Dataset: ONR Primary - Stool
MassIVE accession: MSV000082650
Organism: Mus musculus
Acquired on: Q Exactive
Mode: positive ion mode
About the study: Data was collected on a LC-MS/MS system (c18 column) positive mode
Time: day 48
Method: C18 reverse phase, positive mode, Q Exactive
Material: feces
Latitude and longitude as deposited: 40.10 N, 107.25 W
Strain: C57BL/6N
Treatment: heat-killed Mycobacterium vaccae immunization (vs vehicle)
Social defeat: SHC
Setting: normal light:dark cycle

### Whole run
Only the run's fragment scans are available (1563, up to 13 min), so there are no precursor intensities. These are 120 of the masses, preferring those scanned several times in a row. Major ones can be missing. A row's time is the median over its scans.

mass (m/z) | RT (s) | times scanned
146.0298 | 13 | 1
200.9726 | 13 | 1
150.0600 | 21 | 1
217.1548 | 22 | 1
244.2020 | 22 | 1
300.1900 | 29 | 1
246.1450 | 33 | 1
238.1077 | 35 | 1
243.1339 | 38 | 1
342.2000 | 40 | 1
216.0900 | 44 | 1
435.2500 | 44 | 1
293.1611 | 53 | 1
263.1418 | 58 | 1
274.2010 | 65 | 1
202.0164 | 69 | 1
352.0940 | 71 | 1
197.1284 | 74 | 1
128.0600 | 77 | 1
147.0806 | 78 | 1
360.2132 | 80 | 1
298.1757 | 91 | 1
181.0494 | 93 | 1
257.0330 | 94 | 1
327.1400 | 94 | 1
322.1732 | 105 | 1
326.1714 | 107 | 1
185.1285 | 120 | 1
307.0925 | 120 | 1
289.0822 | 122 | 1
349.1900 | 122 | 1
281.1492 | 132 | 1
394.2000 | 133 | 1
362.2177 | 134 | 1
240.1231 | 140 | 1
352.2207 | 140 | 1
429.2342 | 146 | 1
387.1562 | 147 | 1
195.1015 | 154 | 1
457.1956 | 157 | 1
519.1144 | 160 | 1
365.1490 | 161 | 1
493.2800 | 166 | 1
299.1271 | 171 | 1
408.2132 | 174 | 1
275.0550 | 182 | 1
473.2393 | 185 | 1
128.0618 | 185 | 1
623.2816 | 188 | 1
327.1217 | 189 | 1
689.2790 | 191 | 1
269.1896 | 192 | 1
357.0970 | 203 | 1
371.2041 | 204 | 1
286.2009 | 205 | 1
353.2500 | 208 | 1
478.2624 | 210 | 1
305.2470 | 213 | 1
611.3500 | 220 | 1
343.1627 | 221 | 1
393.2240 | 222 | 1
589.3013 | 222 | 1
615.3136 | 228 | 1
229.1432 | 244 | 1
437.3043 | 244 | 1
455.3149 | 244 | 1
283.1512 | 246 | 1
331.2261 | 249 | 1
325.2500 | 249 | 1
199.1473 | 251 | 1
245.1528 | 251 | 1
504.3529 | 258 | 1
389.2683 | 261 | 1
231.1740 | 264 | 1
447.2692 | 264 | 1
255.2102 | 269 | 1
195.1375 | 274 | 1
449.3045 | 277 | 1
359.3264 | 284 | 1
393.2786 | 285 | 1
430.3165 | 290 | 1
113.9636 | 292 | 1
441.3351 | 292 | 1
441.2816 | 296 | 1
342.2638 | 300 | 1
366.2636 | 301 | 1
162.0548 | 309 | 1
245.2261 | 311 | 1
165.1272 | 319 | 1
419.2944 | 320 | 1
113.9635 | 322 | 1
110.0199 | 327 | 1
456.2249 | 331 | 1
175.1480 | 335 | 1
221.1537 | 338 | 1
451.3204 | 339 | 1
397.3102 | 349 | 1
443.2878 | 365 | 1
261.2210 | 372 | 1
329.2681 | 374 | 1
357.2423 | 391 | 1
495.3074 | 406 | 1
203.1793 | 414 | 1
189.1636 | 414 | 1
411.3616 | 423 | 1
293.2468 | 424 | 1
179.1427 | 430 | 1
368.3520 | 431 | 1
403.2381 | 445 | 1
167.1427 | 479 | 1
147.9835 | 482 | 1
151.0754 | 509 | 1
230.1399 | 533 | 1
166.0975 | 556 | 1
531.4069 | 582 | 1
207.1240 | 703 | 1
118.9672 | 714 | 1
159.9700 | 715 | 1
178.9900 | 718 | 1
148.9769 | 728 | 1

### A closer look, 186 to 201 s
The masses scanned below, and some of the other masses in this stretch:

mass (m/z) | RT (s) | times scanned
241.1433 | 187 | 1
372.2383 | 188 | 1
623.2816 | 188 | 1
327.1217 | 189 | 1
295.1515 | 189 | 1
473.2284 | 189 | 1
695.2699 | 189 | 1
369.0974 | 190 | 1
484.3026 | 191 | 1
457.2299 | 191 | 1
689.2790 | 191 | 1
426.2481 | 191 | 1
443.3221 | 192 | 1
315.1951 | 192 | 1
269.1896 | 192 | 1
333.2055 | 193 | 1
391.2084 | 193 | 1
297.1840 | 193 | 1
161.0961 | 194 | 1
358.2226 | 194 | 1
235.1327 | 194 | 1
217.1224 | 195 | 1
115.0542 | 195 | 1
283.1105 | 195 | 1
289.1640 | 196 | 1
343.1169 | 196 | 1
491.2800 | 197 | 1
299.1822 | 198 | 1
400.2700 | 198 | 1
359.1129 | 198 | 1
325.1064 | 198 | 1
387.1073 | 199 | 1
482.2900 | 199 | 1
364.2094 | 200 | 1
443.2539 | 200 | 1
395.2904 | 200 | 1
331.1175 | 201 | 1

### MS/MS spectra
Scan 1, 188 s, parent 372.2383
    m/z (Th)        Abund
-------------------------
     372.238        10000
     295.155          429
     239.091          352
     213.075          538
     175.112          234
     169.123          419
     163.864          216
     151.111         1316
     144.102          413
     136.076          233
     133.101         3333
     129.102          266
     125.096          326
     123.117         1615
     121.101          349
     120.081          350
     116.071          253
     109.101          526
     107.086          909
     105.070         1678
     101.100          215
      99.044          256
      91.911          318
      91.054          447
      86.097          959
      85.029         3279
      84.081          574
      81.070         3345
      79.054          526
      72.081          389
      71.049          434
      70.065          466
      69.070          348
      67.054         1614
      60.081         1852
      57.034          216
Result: Fragments are those of a acylcarnitine. Mass fits CAR 12:2;O2, C19H33NO6, as [M+H]+. Only the carbons, unsaturation and extra oxygens of the chain are known.
Annotated peaks:
372.238 C19H34NO6+ precursor
295.155 C16H23O5+
213.075 C10H13O5+
175.112 C12H15O+
169.123 C10H17O2+
151.111 C10H15O+
144.102 C7H14NO2+
136.076 C8H10NO+
133.101 C10H13+
125.096 C8H13O+
123.117 C9H15+
121.101 C9H13+
120.081 C8H10N+
116.071 C5H10NO2+
109.101 C8H13+
107.086 C8H11+
105.070 C8H9+
99.044 C5H7O2+
91.054 C7H7+
86.097 C5H12N+
85.029 C4H5O2+
84.081 C5H10N+
81.070 C6H9+
79.054 C6H7+
72.081 C4H10N+
71.049 C4H7O+
70.065 C4H8N+
69.070 C5H9+
67.054 C5H7+
60.081 C3H10N+
57.034 C3H5O+

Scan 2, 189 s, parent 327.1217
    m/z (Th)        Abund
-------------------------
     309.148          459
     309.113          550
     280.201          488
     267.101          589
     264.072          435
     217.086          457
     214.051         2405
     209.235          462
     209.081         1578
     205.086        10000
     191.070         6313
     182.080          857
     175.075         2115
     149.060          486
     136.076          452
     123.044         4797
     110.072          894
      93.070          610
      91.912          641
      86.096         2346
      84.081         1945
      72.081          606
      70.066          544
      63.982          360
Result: By mass alone: 93.070 C7H9+, 86.096 C5H12N+, 84.081 C5H10N+, 72.081 C4H10N+, 70.066 C4H8N+. Formula: undetermined. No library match.

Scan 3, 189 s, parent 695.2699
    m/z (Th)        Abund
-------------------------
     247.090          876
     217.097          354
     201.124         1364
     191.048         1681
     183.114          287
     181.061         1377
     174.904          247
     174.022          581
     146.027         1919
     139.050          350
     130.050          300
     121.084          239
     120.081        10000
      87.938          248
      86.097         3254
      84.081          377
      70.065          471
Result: By mass alone: 120.081 C8H10N+, 86.097 C5H12N+. Formula: undetermined. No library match.

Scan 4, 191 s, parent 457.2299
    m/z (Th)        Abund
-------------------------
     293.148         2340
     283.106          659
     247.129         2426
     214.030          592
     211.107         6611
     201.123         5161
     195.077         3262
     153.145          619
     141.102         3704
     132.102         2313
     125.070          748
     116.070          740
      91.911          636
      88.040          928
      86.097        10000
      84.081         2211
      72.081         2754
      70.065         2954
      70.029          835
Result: By mass alone: 141.102 C7H13N2O+, 132.102 C6H14NO2+, 116.070 C5H10NO2+, 88.040 C3H6NO2+, 86.097 C5H12N+, 84.081 C5H10N+, 72.081 C4H10N+, 70.065 C4H8N+, 70.029 C3H4NO+. Formula: undetermined. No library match.

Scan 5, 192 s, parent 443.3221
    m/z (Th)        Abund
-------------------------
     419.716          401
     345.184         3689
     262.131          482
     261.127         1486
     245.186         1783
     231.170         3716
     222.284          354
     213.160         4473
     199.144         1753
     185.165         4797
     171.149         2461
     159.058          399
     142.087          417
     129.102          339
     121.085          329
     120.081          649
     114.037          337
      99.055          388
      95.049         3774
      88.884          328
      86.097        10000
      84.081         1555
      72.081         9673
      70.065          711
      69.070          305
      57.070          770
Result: C22H43N4O5+; most likely C22H42N4O5 as [M+H]+. No structure assigned.
Annotated peaks:
245.186 C12H25N2O3+
231.170 C11H23N2O3+
213.160 C11H21N2O2+
199.144 C10H19N2O2+
185.165 C10H21N2O+
171.149 C9H19N2O+
142.087 C7H12NO2+
120.081 C8H10N+
95.049 C6H7O+
86.097 C5H12N+
84.081 C5H10N+
72.081 C4H10N+
70.065 C4H8N+
57.070 C4H9+

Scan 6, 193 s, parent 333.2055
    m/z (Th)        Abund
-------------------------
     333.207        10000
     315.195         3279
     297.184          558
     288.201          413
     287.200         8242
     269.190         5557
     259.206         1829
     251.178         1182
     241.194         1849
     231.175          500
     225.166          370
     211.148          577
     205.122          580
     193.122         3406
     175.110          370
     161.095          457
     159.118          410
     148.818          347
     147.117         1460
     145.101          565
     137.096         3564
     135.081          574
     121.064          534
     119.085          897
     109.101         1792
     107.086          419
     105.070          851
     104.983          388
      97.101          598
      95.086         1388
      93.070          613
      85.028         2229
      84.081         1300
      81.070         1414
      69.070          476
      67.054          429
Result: The ion is best explained as C20H29O4+.
Annotated peaks:
333.207 C20H29O4+ precursor
315.195 C20H27O3+ (H2O lost)
297.184 C20H25O2+ (2 H2O lost)
287.200 C19H27O2+ (CH2O2 lost)
269.190 C19H25O+ (CH2O2 + H2O lost)
259.206 C18H27O+ (C2H2O3 lost)
251.178 C19H23+
241.194 C18H25+ (C2H4O4 lost)
231.175 C16H23O+
211.148 C16H19+
205.122 C13H17O2+
193.122 C12H17O2+
161.095 C11H13O+
159.118 C12H15+
147.117 C11H15+
145.101 C11H13+
137.096 C9H13O+
135.081 C9H11O+
121.064 C8H9O+
119.085 C9H11+
109.101 C8H13+
107.086 C8H11+
105.070 C8H9+
97.101 C7H13+
95.086 C7H11+
93.070 C7H9+
85.028 C4H5O2+
81.070 C6H9+
69.070 C5H9+
67.054 C5H7+

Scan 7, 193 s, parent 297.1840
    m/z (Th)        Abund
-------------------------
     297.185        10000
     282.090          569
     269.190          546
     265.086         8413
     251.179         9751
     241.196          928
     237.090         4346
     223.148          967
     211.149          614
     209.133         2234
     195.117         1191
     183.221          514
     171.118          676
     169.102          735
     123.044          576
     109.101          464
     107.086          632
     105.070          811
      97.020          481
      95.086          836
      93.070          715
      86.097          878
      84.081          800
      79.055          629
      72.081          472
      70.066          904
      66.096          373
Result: Best ion formula, uncertain: C20H25O2+.
Annotated peaks:
297.185 C20H25O2+ precursor
269.190 C19H25O+ (CO lost)
251.179 C19H23+ (CH2O2 lost)
241.196 C18H25+ (C2O2 lost)
223.148 C17H19+ (C3H6O2 lost)
209.133 C16H17+ (C4H8O2 lost)
195.117 C15H15+
171.118 C13H15+
169.102 C13H13+
123.044 C7H7O2+
109.101 C8H13+
107.086 C8H11+
105.070 C8H9+
95.086 C7H11+
93.070 C7H9+
79.055 C6H7+

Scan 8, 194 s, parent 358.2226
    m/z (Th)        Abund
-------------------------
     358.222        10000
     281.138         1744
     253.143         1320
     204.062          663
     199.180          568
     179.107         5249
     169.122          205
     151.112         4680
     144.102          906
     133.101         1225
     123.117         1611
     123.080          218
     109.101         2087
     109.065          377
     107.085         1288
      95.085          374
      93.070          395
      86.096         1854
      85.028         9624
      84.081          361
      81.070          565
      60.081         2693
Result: CAR 11:2;O2, C18H31NO6, [M+H]+; acylcarnitine by its class-specific fragments. Only the carbons, unsaturation and extra oxygens of the chain are known.
Annotated peaks:
358.222 C18H32NO6+ precursor
281.138 C15H21O5+
253.143 C14H21O4+
179.107 C11H15O2+
151.112 C10H15O+
144.102 C7H14NO2+
133.101 C10H13+
123.117 C9H15+
109.101 C8H13+
107.085 C8H11+
93.070 C7H9+
86.096 C5H12N+
85.028 C4H5O2+
81.070 C6H9+
60.081 C3H10N+

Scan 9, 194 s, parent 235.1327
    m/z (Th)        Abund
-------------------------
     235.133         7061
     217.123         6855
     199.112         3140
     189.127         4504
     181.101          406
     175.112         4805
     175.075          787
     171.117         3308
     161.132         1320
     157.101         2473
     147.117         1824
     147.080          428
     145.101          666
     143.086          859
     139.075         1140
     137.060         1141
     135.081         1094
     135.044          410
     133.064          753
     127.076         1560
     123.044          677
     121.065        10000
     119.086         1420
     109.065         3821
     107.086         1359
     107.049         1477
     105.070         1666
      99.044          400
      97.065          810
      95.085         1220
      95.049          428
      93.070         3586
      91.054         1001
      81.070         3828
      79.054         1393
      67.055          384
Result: Ion formula C14H19O3+; adduct and structure open.
Annotated peaks:
235.133 C14H19O3+ precursor
217.123 C14H17O2+ (H2O lost)
199.112 C14H15O+ (2 H2O lost)
189.127 C13H17O+ (CH2O2 lost)
181.101 C14H13+ (3 H2O lost)
175.112 C12H15O+ (C2H4O2 lost)
175.075 C11H11O2+ (C3H8O lost)
171.117 C13H15+ (CH2O2 + H2O lost)
161.132 C12H17+ (C2H2O3 lost)
157.101 C12H13+ (C2H6O3 lost)
147.117 C11H15+ (C3H4O3 lost)
147.080 C10H11O+ (C4H8O2 lost)
145.101 C11H13+ (C3H6O3 lost)
143.086 C11H11+ (C3H8O3 lost)
139.075 C8H11O2+ (C6H8O lost)
137.060 C8H9O2+ (C6H10O lost)
135.081 C9H11O+
135.044 C8H7O2+
133.064 C9H9O+
127.076 C7H11O2+
123.044 C7H7O2+
121.065 C8H9O+
119.086 C9H11+
109.065 C7H9O+
107.086 C8H11+
107.049 C7H7O+
105.070 C8H9+
99.044 C5H7O2+
97.065 C6H9O+
95.085 C7H11+
95.049 C6H7O+
93.070 C7H9+
91.054 C7H7+
81.070 C6H9+
79.054 C6H7+

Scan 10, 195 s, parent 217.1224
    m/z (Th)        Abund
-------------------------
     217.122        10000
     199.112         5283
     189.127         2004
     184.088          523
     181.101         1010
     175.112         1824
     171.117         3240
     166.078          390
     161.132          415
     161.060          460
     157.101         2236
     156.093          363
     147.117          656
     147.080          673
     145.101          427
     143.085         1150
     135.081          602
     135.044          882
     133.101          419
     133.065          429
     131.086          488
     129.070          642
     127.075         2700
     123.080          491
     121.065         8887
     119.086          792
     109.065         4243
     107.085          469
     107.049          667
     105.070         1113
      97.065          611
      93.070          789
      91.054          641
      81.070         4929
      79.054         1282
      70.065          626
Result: Ion formula C14H17O2+; adduct and structure open.
Annotated peaks:
217.122 C14H17O2+ precursor
199.112 C14H15O+ (H2O lost)
189.127 C13H17O+ (CO lost)
181.101 C14H13+ (2 H2O lost)
175.112 C12H15O+ (C2H2O lost)
171.117 C13H15+ (CH2O2 lost)
161.132 C12H17+ (C2O2 lost)
161.060 C10H9O2+ (C4H8 lost)
157.101 C12H13+ (C2H4O2 lost)
147.117 C11H15+ (C3H2O2 lost)
147.080 C10H11O+ (C4H6O lost)
145.101 C11H13+ (C3H4O2 lost)
143.085 C11H11+ (C3H6O2 lost)
135.081 C9H11O+ (C5H6O lost)
135.044 C8H7O2+ (C6H10 lost)
133.101 C10H13+ (C4H4O2 lost)
133.065 C9H9O+ (C5H8O lost)
131.086 C10H11+ (C4H6O2 lost)
129.070 C10H9+ (C4H8O2 lost)
127.075 C7H11O2+ (C7H6 lost)
123.080 C8H11O+ (C6H6O lost)
121.065 C8H9O+ (C6H8O lost)
119.086 C9H11+ (C5H6O2 lost)
109.065 C7H9O+
107.085 C8H11+
107.049 C7H7O+
105.070 C8H9+
97.065 C6H9O+
93.070 C7H9+
91.054 C7H7+
81.070 C6H9+
79.054 C6H7+

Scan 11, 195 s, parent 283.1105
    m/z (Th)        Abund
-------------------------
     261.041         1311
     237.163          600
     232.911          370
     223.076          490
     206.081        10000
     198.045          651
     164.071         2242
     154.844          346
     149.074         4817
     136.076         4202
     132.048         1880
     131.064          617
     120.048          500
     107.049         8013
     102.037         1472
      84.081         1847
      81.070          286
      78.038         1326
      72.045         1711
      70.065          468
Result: C13H19N2O3S+; most likely C13H18N2O3S as [M+H]+. No structure assigned.
Annotated peaks:
206.081 C11H12NO3+ (C2H7NS lost)
164.071 C9H10NO2+
149.074 C5H13N2OS+
136.076 C8H10NO+
132.048 C5H10NOS+
131.064 C5H11N2S+
120.048 C4H10NOS+
107.049 C7H7O+
102.037 C4H8NS+
84.081 C5H10N+
78.038 C2H8NS+
72.045 C3H6NO+
70.065 C4H8N+
Candidates for C13H18N2O3S [M+H]+, with the chance of each:
O=C(CCN=C(O)Cc1ccc(O)cc1)NCCS (in silico) (12%)
something else (88%)

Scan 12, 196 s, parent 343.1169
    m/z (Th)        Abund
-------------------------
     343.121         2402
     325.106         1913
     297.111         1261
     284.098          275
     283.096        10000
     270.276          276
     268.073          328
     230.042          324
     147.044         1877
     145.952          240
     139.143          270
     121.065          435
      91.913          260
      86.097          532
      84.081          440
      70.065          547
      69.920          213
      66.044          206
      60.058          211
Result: Ion formula C19H19O6+; adduct and structure open.
Annotated peaks:
343.121 C19H19O6+ precursor
325.106 C19H17O5+ (H2O lost)
297.111 C18H17O4+ (CH2O2 lost)
283.096 C17H15O4+ (C2H4O2 lost)
147.044 C9H7O2+
121.065 C8H9O+

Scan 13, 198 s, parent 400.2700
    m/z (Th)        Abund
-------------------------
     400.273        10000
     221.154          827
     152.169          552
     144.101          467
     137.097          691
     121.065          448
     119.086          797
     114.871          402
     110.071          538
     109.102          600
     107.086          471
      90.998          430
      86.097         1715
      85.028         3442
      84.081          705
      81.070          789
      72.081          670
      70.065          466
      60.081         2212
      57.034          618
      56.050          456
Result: CAR 14:2;O2, C21H37NO6, [M+H]+; acylcarnitine by its class-specific fragments.
Annotated peaks:
400.273 C21H38NO6+ precursor
221.154 C14H21O2+
144.101 C7H14NO2+
137.097 C9H13O+
121.065 C8H9O+
119.086 C9H11+
109.102 C8H13+
107.086 C8H11+
86.097 C5H12N+
85.028 C4H5O2+
84.081 C5H10N+
81.070 C6H9+
72.081 C4H10N+
70.065 C4H8N+
60.081 C3H10N+
57.034 C3H5O+
56.050 C3H6N+

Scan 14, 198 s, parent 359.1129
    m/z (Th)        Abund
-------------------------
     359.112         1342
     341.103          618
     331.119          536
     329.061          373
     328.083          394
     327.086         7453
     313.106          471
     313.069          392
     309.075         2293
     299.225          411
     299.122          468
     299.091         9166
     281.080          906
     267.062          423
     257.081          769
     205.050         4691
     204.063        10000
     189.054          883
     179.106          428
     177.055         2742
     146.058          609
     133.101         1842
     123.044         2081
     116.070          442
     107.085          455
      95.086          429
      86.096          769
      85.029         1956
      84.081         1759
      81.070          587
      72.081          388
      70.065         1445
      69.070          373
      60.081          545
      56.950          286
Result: Losses from the precursor: CH4O to 327.086. By mass alone: 133.101 C10H13+, 86.096 C5H12N+, 85.029 C4H5O2+, 84.081 C5H10N+, 81.070 C6H9+, 70.065 C4H8N+, 60.081 C3H10N+. Formula: undetermined. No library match.

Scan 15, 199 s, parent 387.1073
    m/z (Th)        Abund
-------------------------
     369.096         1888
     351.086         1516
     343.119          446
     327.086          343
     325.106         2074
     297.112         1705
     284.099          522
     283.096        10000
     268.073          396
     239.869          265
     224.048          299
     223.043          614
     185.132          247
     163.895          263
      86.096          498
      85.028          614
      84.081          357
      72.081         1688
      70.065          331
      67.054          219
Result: Ion formula C20H19O8+; adduct and structure open.
Annotated peaks:
369.096 C20H17O7+ (H2O lost)
351.086 C20H15O6+ (2 H2O lost)
343.119 C19H19O6+ (CO2 lost)
325.106 C19H17O5+ (CH2O3 lost)
297.112 C18H17O4+ (C2H2O4 lost)
283.096 C17H15O4+
85.028 C4H5O2+
Candidates for C20H18O8 [M+H]+, with the chance of each:
DCA-CC, COc1cc(C2Oc3c(OC)cc(C=CC(=O)O)cc3C2C(=O)O)ccc1O (14%)
COc1cc(C=C(C(=O)O)C(=Cc2ccc(O)c(OC)c2)C(=O)O)ccc1O (7%)
Cc1cc(O)cc2oc3c(c(=O)c12)C(O)(Cc1cc(O)cc(=O)o1)CC(O)C3 (6%)
8,5'-Diferulic acid, COc1cc(C=C(C(=O)O)c2cc(C=CC(=O)O)cc(OC)c2O)ccc1O (3%)
something else (70%)

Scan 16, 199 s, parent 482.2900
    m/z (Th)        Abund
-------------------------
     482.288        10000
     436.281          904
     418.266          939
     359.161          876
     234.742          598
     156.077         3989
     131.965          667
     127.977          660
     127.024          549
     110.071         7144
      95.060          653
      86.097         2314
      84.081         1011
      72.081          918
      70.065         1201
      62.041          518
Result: By mass alone: 95.060 C5H7N2+, 86.097 C5H12N+, 84.081 C5H10N+, 72.081 C4H10N+, 70.065 C4H8N+. Formula: undetermined. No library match.

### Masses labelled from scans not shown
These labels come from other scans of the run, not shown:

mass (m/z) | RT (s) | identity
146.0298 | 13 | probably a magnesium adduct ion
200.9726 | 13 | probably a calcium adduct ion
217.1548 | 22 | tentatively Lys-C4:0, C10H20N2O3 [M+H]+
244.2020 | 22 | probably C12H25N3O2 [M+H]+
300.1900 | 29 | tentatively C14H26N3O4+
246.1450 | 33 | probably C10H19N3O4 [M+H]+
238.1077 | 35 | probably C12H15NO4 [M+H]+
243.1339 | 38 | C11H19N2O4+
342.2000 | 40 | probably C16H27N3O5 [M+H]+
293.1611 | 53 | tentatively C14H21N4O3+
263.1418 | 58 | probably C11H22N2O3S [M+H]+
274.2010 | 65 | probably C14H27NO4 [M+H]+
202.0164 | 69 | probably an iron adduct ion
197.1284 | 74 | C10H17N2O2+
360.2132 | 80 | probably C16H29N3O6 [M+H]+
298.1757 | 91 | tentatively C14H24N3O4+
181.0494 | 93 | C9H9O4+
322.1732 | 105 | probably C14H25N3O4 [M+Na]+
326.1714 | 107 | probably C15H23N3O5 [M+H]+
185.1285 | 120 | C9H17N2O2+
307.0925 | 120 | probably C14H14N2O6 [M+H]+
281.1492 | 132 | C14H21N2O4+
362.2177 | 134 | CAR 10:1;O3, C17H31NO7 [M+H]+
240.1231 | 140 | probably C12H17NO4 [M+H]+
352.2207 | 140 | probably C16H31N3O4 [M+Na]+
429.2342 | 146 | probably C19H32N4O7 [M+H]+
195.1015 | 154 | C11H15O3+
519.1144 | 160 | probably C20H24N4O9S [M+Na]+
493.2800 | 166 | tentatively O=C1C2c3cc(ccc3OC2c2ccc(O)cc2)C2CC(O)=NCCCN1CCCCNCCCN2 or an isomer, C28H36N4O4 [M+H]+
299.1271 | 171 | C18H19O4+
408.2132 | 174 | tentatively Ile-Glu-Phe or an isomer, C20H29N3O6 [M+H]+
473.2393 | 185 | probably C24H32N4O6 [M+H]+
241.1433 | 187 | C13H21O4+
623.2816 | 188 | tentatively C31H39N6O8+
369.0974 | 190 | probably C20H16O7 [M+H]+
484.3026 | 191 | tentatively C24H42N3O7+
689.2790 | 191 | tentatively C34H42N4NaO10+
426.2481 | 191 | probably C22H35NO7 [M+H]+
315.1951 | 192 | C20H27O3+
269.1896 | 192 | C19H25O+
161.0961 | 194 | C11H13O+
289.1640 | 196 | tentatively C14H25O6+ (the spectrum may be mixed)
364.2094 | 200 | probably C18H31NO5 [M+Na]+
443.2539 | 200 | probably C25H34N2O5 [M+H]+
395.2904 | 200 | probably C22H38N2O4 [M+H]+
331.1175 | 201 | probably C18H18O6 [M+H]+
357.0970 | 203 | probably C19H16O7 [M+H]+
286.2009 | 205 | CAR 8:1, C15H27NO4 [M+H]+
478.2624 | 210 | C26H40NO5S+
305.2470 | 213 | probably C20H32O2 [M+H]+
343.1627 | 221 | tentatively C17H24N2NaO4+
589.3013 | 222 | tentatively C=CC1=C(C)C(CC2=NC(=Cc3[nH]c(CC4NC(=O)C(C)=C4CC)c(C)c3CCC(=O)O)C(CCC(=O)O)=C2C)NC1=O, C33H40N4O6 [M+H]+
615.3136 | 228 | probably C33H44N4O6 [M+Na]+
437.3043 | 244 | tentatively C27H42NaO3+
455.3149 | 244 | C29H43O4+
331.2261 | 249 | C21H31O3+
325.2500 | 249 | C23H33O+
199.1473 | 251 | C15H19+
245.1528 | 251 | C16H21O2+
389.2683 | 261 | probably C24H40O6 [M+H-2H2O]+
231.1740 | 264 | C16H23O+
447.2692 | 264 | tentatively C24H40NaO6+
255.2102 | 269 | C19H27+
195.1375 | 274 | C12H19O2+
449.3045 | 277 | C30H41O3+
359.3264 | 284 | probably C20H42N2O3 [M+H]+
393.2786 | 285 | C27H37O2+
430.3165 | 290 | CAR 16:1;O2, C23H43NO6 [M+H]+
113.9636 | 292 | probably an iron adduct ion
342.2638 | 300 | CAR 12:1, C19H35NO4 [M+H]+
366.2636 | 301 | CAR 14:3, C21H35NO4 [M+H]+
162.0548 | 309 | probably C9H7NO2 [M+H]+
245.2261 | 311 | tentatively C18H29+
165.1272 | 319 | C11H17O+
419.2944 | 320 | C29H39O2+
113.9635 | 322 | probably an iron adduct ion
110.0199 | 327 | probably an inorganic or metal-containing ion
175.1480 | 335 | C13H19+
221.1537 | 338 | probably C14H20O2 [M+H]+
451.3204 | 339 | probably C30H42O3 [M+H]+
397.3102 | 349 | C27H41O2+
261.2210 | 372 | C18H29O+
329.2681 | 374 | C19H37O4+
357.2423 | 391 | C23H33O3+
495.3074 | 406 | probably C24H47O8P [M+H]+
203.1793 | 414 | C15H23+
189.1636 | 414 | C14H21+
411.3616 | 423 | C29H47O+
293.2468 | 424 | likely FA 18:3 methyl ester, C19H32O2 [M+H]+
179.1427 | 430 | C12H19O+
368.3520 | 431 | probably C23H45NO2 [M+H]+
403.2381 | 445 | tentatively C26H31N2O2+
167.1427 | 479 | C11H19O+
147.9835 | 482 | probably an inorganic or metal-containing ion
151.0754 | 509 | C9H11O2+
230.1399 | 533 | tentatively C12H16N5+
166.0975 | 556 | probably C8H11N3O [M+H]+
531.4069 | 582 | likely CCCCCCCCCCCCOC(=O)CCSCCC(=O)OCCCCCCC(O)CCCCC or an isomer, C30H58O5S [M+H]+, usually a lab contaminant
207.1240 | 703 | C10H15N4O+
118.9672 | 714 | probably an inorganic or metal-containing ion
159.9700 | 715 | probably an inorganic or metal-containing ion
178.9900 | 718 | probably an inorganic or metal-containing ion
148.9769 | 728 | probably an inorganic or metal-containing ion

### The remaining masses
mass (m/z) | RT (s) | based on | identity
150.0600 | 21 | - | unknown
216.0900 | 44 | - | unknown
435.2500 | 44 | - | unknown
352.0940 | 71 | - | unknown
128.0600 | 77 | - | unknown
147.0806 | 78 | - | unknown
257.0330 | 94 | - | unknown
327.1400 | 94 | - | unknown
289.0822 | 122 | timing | probably [M+H-H2O]+ of the molecule that gives 307.0925 (C14H14N2O6)
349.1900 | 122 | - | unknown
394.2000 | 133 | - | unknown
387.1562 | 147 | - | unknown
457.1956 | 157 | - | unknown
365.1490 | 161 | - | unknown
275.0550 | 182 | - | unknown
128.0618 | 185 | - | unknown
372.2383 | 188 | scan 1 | CAR 12:2;O2, C19H33NO6 [M+H]+
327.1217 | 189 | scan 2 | unknown
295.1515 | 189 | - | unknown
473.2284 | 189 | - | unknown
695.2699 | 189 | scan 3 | unknown
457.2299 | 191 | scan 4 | unknown
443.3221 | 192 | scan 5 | probably C22H42N4O5 [M+H]+
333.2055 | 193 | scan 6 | C20H29O4+
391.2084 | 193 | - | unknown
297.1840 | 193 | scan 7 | tentatively C20H25O2+
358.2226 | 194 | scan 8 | CAR 11:2;O2, C18H31NO6 [M+H]+
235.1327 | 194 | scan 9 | C14H19O3+
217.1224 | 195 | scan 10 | C14H17O2+
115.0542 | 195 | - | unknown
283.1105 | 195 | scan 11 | probably C13H18N2O3S [M+H]+
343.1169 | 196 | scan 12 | C19H19O6+
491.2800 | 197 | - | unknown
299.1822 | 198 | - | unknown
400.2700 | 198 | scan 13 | CAR 14:2;O2, C21H37NO6 [M+H]+
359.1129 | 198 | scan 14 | unknown
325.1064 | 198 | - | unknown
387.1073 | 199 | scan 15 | C20H19O8+
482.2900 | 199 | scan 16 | unknown
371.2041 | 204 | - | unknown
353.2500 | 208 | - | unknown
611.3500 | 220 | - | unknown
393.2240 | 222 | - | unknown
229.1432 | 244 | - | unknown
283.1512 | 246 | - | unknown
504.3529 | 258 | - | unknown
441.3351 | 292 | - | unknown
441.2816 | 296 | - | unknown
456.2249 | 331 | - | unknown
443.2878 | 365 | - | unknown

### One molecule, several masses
- At 120 s, 2 masses probably come from one molecule, C14H14N2O6: 307.0925 [M+H]+ and 289.0822 [M+H-H2O]+.